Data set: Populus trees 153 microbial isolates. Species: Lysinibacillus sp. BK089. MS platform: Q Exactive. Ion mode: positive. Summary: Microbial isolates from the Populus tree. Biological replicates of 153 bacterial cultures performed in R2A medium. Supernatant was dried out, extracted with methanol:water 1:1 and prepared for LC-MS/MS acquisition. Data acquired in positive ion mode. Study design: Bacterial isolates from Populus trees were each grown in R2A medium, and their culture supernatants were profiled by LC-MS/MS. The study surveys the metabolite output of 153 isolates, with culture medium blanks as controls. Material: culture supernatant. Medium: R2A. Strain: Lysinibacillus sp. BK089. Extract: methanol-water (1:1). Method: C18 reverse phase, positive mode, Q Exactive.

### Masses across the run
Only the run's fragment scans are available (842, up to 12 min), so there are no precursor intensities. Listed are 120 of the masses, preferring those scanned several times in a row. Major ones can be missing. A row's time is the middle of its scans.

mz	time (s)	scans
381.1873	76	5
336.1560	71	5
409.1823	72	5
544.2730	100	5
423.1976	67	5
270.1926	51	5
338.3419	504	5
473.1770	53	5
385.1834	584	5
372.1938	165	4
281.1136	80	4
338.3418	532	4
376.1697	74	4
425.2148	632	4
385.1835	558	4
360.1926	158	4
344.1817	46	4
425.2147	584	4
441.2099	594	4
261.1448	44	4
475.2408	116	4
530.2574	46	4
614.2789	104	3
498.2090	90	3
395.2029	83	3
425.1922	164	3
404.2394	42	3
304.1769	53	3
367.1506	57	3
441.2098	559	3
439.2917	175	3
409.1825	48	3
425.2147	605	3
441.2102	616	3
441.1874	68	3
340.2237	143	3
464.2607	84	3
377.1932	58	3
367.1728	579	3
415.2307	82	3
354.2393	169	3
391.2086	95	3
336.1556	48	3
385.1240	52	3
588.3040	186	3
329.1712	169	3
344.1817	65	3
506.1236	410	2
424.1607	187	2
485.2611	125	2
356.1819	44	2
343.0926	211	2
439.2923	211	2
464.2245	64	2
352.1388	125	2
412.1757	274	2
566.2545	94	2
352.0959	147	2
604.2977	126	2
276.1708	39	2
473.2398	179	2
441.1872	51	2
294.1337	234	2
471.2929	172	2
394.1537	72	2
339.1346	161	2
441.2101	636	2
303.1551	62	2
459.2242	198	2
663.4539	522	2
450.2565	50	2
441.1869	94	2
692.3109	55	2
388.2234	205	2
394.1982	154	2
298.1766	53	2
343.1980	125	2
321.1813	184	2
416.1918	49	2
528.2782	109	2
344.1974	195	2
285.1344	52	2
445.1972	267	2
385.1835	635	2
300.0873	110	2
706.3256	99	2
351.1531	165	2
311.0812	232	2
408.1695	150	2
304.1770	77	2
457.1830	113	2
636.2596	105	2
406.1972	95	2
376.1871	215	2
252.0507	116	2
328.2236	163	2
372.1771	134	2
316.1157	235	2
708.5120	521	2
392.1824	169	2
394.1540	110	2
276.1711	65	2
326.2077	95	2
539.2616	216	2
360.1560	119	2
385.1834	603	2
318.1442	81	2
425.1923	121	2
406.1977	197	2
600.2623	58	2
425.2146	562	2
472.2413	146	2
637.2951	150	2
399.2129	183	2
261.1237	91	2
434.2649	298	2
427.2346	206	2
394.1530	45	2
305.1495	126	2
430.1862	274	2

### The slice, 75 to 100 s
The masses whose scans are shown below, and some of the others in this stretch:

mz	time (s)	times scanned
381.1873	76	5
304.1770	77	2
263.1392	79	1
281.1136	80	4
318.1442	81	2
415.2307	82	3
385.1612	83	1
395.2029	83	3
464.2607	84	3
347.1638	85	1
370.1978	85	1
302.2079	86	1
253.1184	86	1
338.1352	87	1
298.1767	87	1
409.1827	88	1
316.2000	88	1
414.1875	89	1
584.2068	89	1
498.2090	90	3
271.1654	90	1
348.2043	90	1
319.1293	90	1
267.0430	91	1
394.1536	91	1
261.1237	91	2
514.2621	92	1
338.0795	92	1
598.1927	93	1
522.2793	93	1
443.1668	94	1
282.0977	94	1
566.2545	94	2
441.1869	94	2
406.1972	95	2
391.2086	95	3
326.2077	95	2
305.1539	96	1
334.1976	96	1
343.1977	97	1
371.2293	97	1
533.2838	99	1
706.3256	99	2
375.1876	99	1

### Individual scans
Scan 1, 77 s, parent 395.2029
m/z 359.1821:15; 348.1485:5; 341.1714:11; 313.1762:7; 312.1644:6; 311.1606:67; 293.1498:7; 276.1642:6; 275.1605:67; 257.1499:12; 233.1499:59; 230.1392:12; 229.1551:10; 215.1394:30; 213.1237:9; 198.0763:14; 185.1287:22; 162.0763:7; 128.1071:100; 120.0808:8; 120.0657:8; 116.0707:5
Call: Ion formula probably C16H31N2O9+. This ion alone may not settle the call. (p = 0.80).
Peak formulas, by exact mass:
- 359.1821: C16H27N2O7+ (2 H2O lost)
- 341.1714: C16H25N2O6+ (3 H2O lost)
- 313.1762: C15H25N2O5+
- 311.1606: C15H23N2O5+
- 293.1498: C15H21N2O4+
- 275.1605: C12H23N2O5+
- 257.1499: C12H21N2O4+
- 233.1499: C10H21N2O4+
- 230.1392: C11H20NO4+
- 229.1551: C11H21N2O3+
- 215.1394: C10H19N2O3+
- 213.1237: C10H17N2O3+
- 198.0763: C9H12NO4+
- 185.1287: C9H17N2O2+
- 162.0763: C6H12NO4+
- 128.1071: C7H14NO+
- 116.0707: C5H10NO2+

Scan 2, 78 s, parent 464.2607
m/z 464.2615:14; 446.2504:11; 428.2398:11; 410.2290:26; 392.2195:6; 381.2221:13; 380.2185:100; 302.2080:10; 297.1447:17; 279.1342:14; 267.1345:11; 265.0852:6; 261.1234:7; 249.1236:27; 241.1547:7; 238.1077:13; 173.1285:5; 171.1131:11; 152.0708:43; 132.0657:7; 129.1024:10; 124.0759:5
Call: Precursor loses H2O to 446.2504, 2 H2O to 428.2398, 3 H2O to 410.2290. By mass alone: 173.1285 C8H17N2O2+, 171.1131 C8H15N2O2+, 152.0708 C8H10NO2+, 132.0657 C5H10NO3+, 124.0759 C7H10NO+. No confident formula. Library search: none.

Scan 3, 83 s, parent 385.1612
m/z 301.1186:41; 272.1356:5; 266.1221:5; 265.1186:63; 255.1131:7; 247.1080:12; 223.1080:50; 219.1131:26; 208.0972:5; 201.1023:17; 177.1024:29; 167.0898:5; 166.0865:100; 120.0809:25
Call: Likely formula C17H24N2O8 ([M+H]+, ion C17H25N2O8+). (p = 1.00).
Peak formulas, by exact mass:
- 301.1186: C16H17N2O4+
- 265.1186: C13H17N2O4+
- 255.1131: C15H15N2O2+
- 247.1080: C13H15N2O3+
- 223.1080: C11H15N2O3+
- 219.1131: C12H15N2O2+
- 208.0972: C11H14NO3+
- 201.1023: C12H13N2O+
- 177.1024: C10H13N2O+
- 166.0865: C9H12NO2+

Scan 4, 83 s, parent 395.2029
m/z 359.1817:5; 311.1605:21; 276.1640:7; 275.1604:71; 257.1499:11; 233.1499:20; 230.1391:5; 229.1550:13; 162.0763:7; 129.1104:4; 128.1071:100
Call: Ion formula probably C16H31N2O9+. This ion alone may not settle the call. (p = 0.63).
Peak formulas, by exact mass:
- 359.1817: C16H27N2O7+ (2 H2O lost)
- 311.1605: C15H23N2O5+
- 275.1604: C12H23N2O5+
- 257.1499: C12H21N2O4+
- 233.1499: C10H21N2O4+
- 230.1391: C11H20NO4+
- 229.1550: C11H21N2O3+
- 162.0763: C6H12NO4+
- 128.1071: C7H14NO+

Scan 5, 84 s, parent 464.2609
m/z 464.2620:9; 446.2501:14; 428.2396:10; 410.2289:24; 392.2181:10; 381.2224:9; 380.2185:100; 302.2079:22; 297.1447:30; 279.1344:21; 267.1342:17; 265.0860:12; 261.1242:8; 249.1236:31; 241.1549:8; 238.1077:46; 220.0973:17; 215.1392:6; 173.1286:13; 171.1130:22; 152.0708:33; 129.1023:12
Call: Precursor loses H2O to 446.2501, 2 H2O to 428.2396, 3 H2O to 410.2289, C6H10O5 to 302.2079. By mass alone: 173.1286 C8H17N2O2+, 171.1130 C8H15N2O2+, 152.0708 C8H10NO2+. No confident formula. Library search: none.

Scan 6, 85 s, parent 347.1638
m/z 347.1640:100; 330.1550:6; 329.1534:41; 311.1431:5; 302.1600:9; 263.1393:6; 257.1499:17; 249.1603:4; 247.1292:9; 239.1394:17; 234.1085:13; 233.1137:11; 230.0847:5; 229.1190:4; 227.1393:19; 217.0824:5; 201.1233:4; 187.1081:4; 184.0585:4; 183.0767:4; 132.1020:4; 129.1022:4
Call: Precursor loses H2O to 329.1534, 2 H2O to 311.1431. Ranked ion formulas (unconfirmed): C15H27N2O5S+, score 0.85. If right, neutral C15H26N2O5S, [M+H]+. If C15H27N2O5S+: peaks explained: 329.1534 C15H25N2O4S+, 311.1431 C15H23N2O3S+, 263.1393 C14H19N2O3+, 257.1499 C12H21N2O4+, 249.1603 C14H21N2O2+, 247.1292 C10H19N2O5+, 239.1394 C12H19N2O3+, 233.1137 C9H17N2O5+, 230.0847 C10H16NO3S+, 229.1190 C10H17N2O4+, 227.1393 C11H19N2O3+, 217.0824 C8H13N2O5+, 201.1233 C9H17N2O3+, 187.1081 C8H15N2O3+, 183.0767 C8H11N2O3+, 132.1020 C6H14NO2+. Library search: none.

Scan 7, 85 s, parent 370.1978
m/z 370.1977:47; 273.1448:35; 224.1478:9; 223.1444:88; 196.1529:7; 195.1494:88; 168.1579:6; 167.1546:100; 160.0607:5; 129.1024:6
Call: Likely formula C17H27N3O6 ([M+H]+, ion C17H28N3O6+). (p = 0.89).
Peak formulas, by exact mass:
- 370.1977: precursor
- 273.1448: C12H21N2O5+ (C5H7NO lost)
- 223.1444: C12H19N2O2+
- 195.1494: C11H19N2O+
- 167.1546: C10H19N2+
- 160.0607: C6H10NO4+

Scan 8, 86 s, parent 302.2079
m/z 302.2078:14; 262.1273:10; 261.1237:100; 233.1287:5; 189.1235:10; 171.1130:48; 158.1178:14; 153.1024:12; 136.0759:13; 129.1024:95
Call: Composition C14H28N3O4+; not identified further. (p = 0.99).
Peak formulas, by exact mass:
- 302.2078: precursor
- 189.1235: C8H17N2O3+
- 171.1130: C8H15N2O2+
- 158.1178: C8H16NO2+
- 153.1024: C8H13N2O+
- 136.0759: C8H10NO+

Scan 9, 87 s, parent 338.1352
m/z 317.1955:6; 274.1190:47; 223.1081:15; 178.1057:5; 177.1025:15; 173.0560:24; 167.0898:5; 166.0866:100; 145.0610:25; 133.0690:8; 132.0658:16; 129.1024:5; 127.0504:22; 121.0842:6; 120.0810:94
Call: Tentatively Asp-Gly-Phe, NC(CC(=O)O)C(=O)NCC(=O)NC(Cc1ccccc1)C(=O)O or a related isomer (C15H19N3O6, [M+H]+). (p = 0.63).
Peak formulas, by exact mass:
- 274.1190: C14H16N3O3+ (CH2O2 + H2O lost)
- 223.1081: C11H15N2O3+
- 177.1025: C10H13N2O+
- 173.0560: C6H9N2O4+
- 166.0866: C9H12NO2+
- 145.0610: C5H9N2O3+
- 132.0658: C5H10NO3+
- 127.0504: C5H7N2O2+

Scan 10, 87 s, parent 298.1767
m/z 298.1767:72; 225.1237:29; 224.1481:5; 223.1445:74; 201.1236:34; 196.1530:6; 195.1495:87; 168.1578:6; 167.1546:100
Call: Ion formula probably C14H24N3O4+. (p = 0.52).
Peak formulas, by exact mass:
- 298.1767: precursor
- 225.1237: C11H17N2O3+ (C3H7NO lost)
- 223.1445: C12H19N2O2+ (C2H5NO2 lost)
- 201.1236: C9H17N2O3+ (C5H7NO lost)
- 195.1495: C11H19N2O+
- 167.1546: C10H19N2+

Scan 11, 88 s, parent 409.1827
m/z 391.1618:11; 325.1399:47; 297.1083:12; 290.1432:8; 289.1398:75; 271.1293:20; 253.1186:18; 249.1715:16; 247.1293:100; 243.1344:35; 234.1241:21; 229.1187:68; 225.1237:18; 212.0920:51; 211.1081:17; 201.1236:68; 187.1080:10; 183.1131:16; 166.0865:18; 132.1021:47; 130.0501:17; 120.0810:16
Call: Likely formula C16H28N2O10 ([M+H]+, ion C16H29N2O10+). (p = 0.79).
Peak formulas, by exact mass:
- 325.1399: C15H21N2O6+
- 297.1083: C13H17N2O6+
- 289.1398: C12H21N2O6+
- 271.1293: C12H19N2O5+
- 247.1293: C10H19N2O5+
- 243.1344: C11H19N2O4+
- 229.1187: C10H17N2O4+
- 225.1237: C11H17N2O3+
- 212.0920: C10H14NO4+
- 211.1081: C10H15N2O3+
- 201.1236: C9H17N2O3+
- 187.1080: C8H15N2O3+
- 183.1131: C9H15N2O2+
- 166.0865: C9H12NO2+
- 132.1021: C6H14NO2+
- 130.0501: C5H8NO3+

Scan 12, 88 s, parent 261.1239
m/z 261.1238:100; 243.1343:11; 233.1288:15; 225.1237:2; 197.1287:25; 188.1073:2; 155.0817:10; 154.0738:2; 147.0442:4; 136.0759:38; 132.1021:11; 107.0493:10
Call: Tentatively cyclo(tyrosyl-prolyl), O=C1NC(Cc2ccc(O)cc2)C(=O)N2CCCC12 or a related isomer (C14H16N2O3, [M+H]+). (p = 0.50).
Peak formulas, by exact mass:
- 261.1238: precursor
- 233.1288: C13H17N2O2+ (CO lost)
- 188.1073: C12H14NO+ (C2H3NO2 lost)
- 155.0817: C7H11N2O2+
- 147.0442: C9H7O2+
- 136.0759: C8H10NO+
- 107.0493: C7H7O+

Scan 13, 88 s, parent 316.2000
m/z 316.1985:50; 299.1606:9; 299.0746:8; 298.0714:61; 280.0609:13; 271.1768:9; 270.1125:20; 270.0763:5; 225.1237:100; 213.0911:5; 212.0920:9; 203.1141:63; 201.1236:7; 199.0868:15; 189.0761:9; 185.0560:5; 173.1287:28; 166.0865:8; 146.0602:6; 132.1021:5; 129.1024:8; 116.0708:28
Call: By mass alone: 173.1287 C8H17N2O2+, 132.1021 C6H14NO2+, 116.0708 C5H10NO2+. No confident formula. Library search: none.

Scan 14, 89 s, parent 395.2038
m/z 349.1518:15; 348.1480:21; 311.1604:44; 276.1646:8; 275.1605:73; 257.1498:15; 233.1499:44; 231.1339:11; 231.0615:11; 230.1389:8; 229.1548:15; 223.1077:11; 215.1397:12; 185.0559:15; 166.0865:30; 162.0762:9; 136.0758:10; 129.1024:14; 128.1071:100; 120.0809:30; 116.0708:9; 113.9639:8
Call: Precursor loses C6H10O5 to 233.1499, C6H12O6 to 215.1397. By mass alone: 162.0762 C6H12NO4+, 136.0758 C8H10NO+, 128.1071 C7H14NO+, 116.0708 C5H10NO2+. Ranked ion formulas (unconfirmed): C17H35N2O4S2+, score 0.12. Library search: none.

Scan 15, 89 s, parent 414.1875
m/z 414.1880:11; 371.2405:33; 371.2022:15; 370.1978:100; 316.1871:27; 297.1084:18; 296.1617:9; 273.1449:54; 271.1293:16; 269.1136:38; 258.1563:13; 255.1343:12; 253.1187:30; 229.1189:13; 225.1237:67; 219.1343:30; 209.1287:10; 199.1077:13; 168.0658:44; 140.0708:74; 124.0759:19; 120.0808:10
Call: Precursor loses CO2 to 370.1978. By mass alone: 168.0658 C8H10NO3+, 140.0708 C7H10NO2+, 124.0759 C7H10NO+. Ranked ion formulas (unconfirmed): C18H28N3O8+, score 0.48. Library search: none.

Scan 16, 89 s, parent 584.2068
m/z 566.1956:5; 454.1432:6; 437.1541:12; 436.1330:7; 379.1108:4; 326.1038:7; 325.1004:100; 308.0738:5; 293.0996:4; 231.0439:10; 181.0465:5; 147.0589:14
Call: Ion formula probably C21H38N5O10S2+. (p = 0.52).
Peak formulas, by exact mass:
- 566.1956: C21H36N5O9S2+ (H2O lost)
- 454.1432: C15H28N5O7S2+
- 436.1330: C15H26N5O6S2+
- 147.0589: C5H11N2OS+

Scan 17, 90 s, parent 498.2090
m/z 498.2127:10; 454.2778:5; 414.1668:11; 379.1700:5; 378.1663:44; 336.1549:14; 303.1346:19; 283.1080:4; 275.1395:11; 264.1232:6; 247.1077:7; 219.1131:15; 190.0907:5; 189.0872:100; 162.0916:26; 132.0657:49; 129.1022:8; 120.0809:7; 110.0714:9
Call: Likely formula C22H31N3O10 ([M+H]+, ion C22H32N3O10+). (p = 0.88).
Peak formulas, by exact mass:
- 498.2127: precursor
- 414.1668: C21H24N3O6+
- 378.1663: C18H24N3O6+
- 336.1549: C16H22N3O5+
- 303.1346: C16H19N2O4+
- 275.1395: C15H19N2O3+
- 264.1232: C14H18NO4+
- 247.1077: C13H15N2O3+
- 219.1131: C12H15N2O2+
- 189.0872: C7H13N2O4+
- 162.0916: C10H12NO+
- 132.0657: C5H10NO3+
- 110.0714: C5H8N3+

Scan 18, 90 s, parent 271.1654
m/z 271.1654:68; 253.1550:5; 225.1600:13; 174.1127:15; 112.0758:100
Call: Likely formula C13H22N2O4 ([M+H]+, ion C13H23N2O4+). (p = 0.98). Class: Carboxylic acids and derivatives.
Peak formulas, by exact mass:
- 271.1654: precursor
- 253.1550: C13H21N2O3+ (H2O lost)
- 225.1600: C12H21N2O2+ (CH2O2 lost)
- 174.1127: C8H16NO3+ (C5H7NO lost)
- 112.0758: C6H10NO+

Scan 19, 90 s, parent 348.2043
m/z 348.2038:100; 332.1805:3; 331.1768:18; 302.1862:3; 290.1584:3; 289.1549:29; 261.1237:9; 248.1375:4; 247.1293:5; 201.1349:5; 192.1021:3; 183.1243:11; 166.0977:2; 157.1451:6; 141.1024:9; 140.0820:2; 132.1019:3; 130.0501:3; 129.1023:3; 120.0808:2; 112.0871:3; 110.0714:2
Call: Precursor loses NH3 to 331.1768. Ranked ion formulas (unconfirmed): C17H26N5O3+, score 0.54. If right, neutral C17H25N5O3, [M+H]+. If C17H26N5O3+: fragment formulas: 331.1768 C17H23N4O3+, 289.1549 C16H21N2O3+, 261.1237 C14H17N2O3+, 201.1349 C8H17N4O2+, 192.1021 C11H14NO2+, 183.1243 C8H15N4O+, 166.0977 C8H12N3O+, 157.1451 C7H17N4+, 141.1024 C7H13N2O+, 140.0820 C6H10N3O+, 132.1019 C6H14NO2+, 130.0501 C5H8NO3+, 112.0871 C5H10N3+, 110.0714 C5H8N3+. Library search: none.

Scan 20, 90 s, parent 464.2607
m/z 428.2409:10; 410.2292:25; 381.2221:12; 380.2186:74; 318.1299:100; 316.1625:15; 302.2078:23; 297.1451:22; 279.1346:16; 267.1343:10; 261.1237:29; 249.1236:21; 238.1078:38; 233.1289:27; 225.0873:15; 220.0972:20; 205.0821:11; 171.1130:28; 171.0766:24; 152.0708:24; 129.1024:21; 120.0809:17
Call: Precursor loses 3 H2O to 410.2292, C6H10O5 to 302.2078. By mass alone: 171.1130 C8H15N2O2+, 171.0766 C7H11N2O3+, 152.0708 C8H10NO2+. Ranked ion formulas (unconfirmed): C20H38N3O9+, score 0.36. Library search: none.

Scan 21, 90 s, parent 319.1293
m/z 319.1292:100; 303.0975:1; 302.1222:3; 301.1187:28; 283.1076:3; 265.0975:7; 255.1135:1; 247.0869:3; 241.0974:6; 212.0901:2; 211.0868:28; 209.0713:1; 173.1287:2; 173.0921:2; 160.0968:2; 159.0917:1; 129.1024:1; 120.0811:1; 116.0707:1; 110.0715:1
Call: Ion formula probably C16H19N2O5+. (p = 0.65).
Peak formulas, by exact mass:
- 319.1292: precursor
- 303.0975: C15H15N2O5+ (CH4 lost)
- 301.1187: C16H17N2O4+ (H2O lost)
- 283.1076: C16H15N2O3+ (2 H2O lost)
- 265.0975: C16H13N2O2+ (3 H2O lost)
- 255.1135: C15H15N2O2+ (CH2O2 + H2O lost)
- 247.0869: C16H11N2O+
- 241.0974: C14H13N2O2+ (C2H6O3 lost)
- 211.0868: C13H11N2O+
- 209.0713: C13H9N2O+
- 173.0921: C7H13N2O3+
- 160.0968: C7H14NO3+
- 159.0917: C10H11N2+
- 116.0707: C5H10NO2+

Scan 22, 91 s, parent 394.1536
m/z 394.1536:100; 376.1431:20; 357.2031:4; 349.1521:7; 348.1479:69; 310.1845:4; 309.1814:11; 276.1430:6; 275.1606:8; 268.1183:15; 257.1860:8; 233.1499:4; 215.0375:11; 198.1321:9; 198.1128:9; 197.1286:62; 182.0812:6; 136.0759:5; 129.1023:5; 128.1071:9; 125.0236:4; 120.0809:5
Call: Ion formula probably C19H25ClN3O4+. (p = 0.57).
Peak formulas, by exact mass:
- 394.1536: precursor
- 376.1431: C19H23ClN3O3+ (H2O lost)
- 348.1479: C18H23ClN3O2+ (CH2O2 lost)
- 233.1499: C10H21N2O4+
- 215.0375: C12H8ClN2+
- 198.1128: C10H16NO3+
- 197.1286: C10H17N2O2+
- 182.0812: C9H12NO3+
- 136.0759: C8H10NO+
- 128.1071: C7H14NO+
- 125.0236: C6H5O3+

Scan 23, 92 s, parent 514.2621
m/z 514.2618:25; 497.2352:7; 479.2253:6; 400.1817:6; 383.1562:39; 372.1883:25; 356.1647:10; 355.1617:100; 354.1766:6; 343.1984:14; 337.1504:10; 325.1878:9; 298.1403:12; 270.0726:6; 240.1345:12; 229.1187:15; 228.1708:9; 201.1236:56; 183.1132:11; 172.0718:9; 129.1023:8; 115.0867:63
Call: By mass alone: 172.0718 C6H10N3O3+, 115.0867 C5H11N2O+. No confident formula. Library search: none.

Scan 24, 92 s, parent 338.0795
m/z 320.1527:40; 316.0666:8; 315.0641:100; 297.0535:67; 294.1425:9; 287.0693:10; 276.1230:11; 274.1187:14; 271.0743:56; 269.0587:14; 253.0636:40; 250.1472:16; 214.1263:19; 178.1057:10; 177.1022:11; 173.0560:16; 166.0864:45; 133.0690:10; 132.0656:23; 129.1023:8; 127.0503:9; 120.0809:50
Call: By mass alone: 173.0560 C6H9N2O4+, 132.0656 C5H10NO3+, 127.0503 C5H7N2O2+. No confident formula. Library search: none.

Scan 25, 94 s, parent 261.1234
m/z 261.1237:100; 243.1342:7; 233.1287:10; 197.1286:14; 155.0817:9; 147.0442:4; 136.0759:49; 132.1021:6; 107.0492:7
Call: Likely cyclo(tyrosyl-prolyl), O=C1NC(Cc2ccc(O)cc2)C(=O)N2CCCC12 or a close isomer (C14H16N2O3, [M+H]+). (p = 0.82).
Peak formulas, by exact mass:
- 261.1237: precursor
- 233.1287: C13H17N2O2+ (CO lost)
- 155.0817: C7H11N2O2+
- 147.0442: C9H7O2+
- 136.0759: C8H10NO+
- 107.0492: C7H7O+

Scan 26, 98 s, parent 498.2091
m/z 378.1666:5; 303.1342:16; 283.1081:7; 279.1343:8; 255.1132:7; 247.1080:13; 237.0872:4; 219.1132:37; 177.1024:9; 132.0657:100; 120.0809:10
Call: Likely formula C22H31N3O10 ([M+H]+, ion C22H32N3O10+). A better scan would help confirm this. (p = 0.81).
Peak formulas, by exact mass:
- 378.1666: C18H24N3O6+
- 303.1342: C16H19N2O4+
- 279.1343: C14H19N2O4+
- 255.1132: C15H15N2O2+
- 247.1080: C13H15N2O3+
- 237.0872: C11H13N2O4+
- 219.1132: C12H15N2O2+
- 177.1024: C10H13N2O+
- 132.0657: C5H10NO3+

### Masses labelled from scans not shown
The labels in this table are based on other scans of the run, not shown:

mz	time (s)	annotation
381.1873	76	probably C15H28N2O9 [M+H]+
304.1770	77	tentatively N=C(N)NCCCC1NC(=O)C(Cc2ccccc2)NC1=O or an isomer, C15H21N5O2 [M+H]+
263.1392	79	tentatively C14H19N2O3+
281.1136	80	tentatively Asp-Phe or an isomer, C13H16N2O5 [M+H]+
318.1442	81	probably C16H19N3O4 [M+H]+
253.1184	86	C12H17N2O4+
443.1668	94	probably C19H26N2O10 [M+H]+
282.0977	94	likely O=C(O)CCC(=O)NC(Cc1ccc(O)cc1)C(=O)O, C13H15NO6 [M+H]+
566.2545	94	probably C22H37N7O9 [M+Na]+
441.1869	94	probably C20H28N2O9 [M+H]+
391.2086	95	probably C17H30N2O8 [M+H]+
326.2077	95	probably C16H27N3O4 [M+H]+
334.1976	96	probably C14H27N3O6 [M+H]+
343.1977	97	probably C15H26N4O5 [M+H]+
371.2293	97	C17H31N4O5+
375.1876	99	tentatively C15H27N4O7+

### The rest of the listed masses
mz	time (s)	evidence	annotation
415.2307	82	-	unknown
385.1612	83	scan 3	probably C17H24N2O8 [M+H]+
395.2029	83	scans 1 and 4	tentatively C16H31N2O9+
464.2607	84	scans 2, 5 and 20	unknown
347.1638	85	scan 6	unknown
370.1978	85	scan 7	probably C17H27N3O6 [M+H]+
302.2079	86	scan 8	C14H28N3O4+
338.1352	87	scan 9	tentatively Asp-Gly-Phe or an isomer, C15H19N3O6 [M+H]+
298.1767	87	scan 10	tentatively C14H24N3O4+
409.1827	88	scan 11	probably C16H28N2O10 [M+H]+
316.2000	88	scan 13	unknown
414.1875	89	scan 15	unknown
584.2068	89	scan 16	tentatively C21H38N5O10S2+
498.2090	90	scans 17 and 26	probably C22H31N3O10 [M+H]+
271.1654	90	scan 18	probably C13H22N2O4 [M+H]+
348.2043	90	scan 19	unknown
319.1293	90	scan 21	tentatively C16H19N2O5+
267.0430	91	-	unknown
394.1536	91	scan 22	tentatively C19H25ClN3O4+
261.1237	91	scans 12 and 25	likely cyclo(tyrosyl-prolyl) or an isomer, C14H16N2O3 [M+H]+
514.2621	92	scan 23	unknown
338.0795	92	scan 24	unknown
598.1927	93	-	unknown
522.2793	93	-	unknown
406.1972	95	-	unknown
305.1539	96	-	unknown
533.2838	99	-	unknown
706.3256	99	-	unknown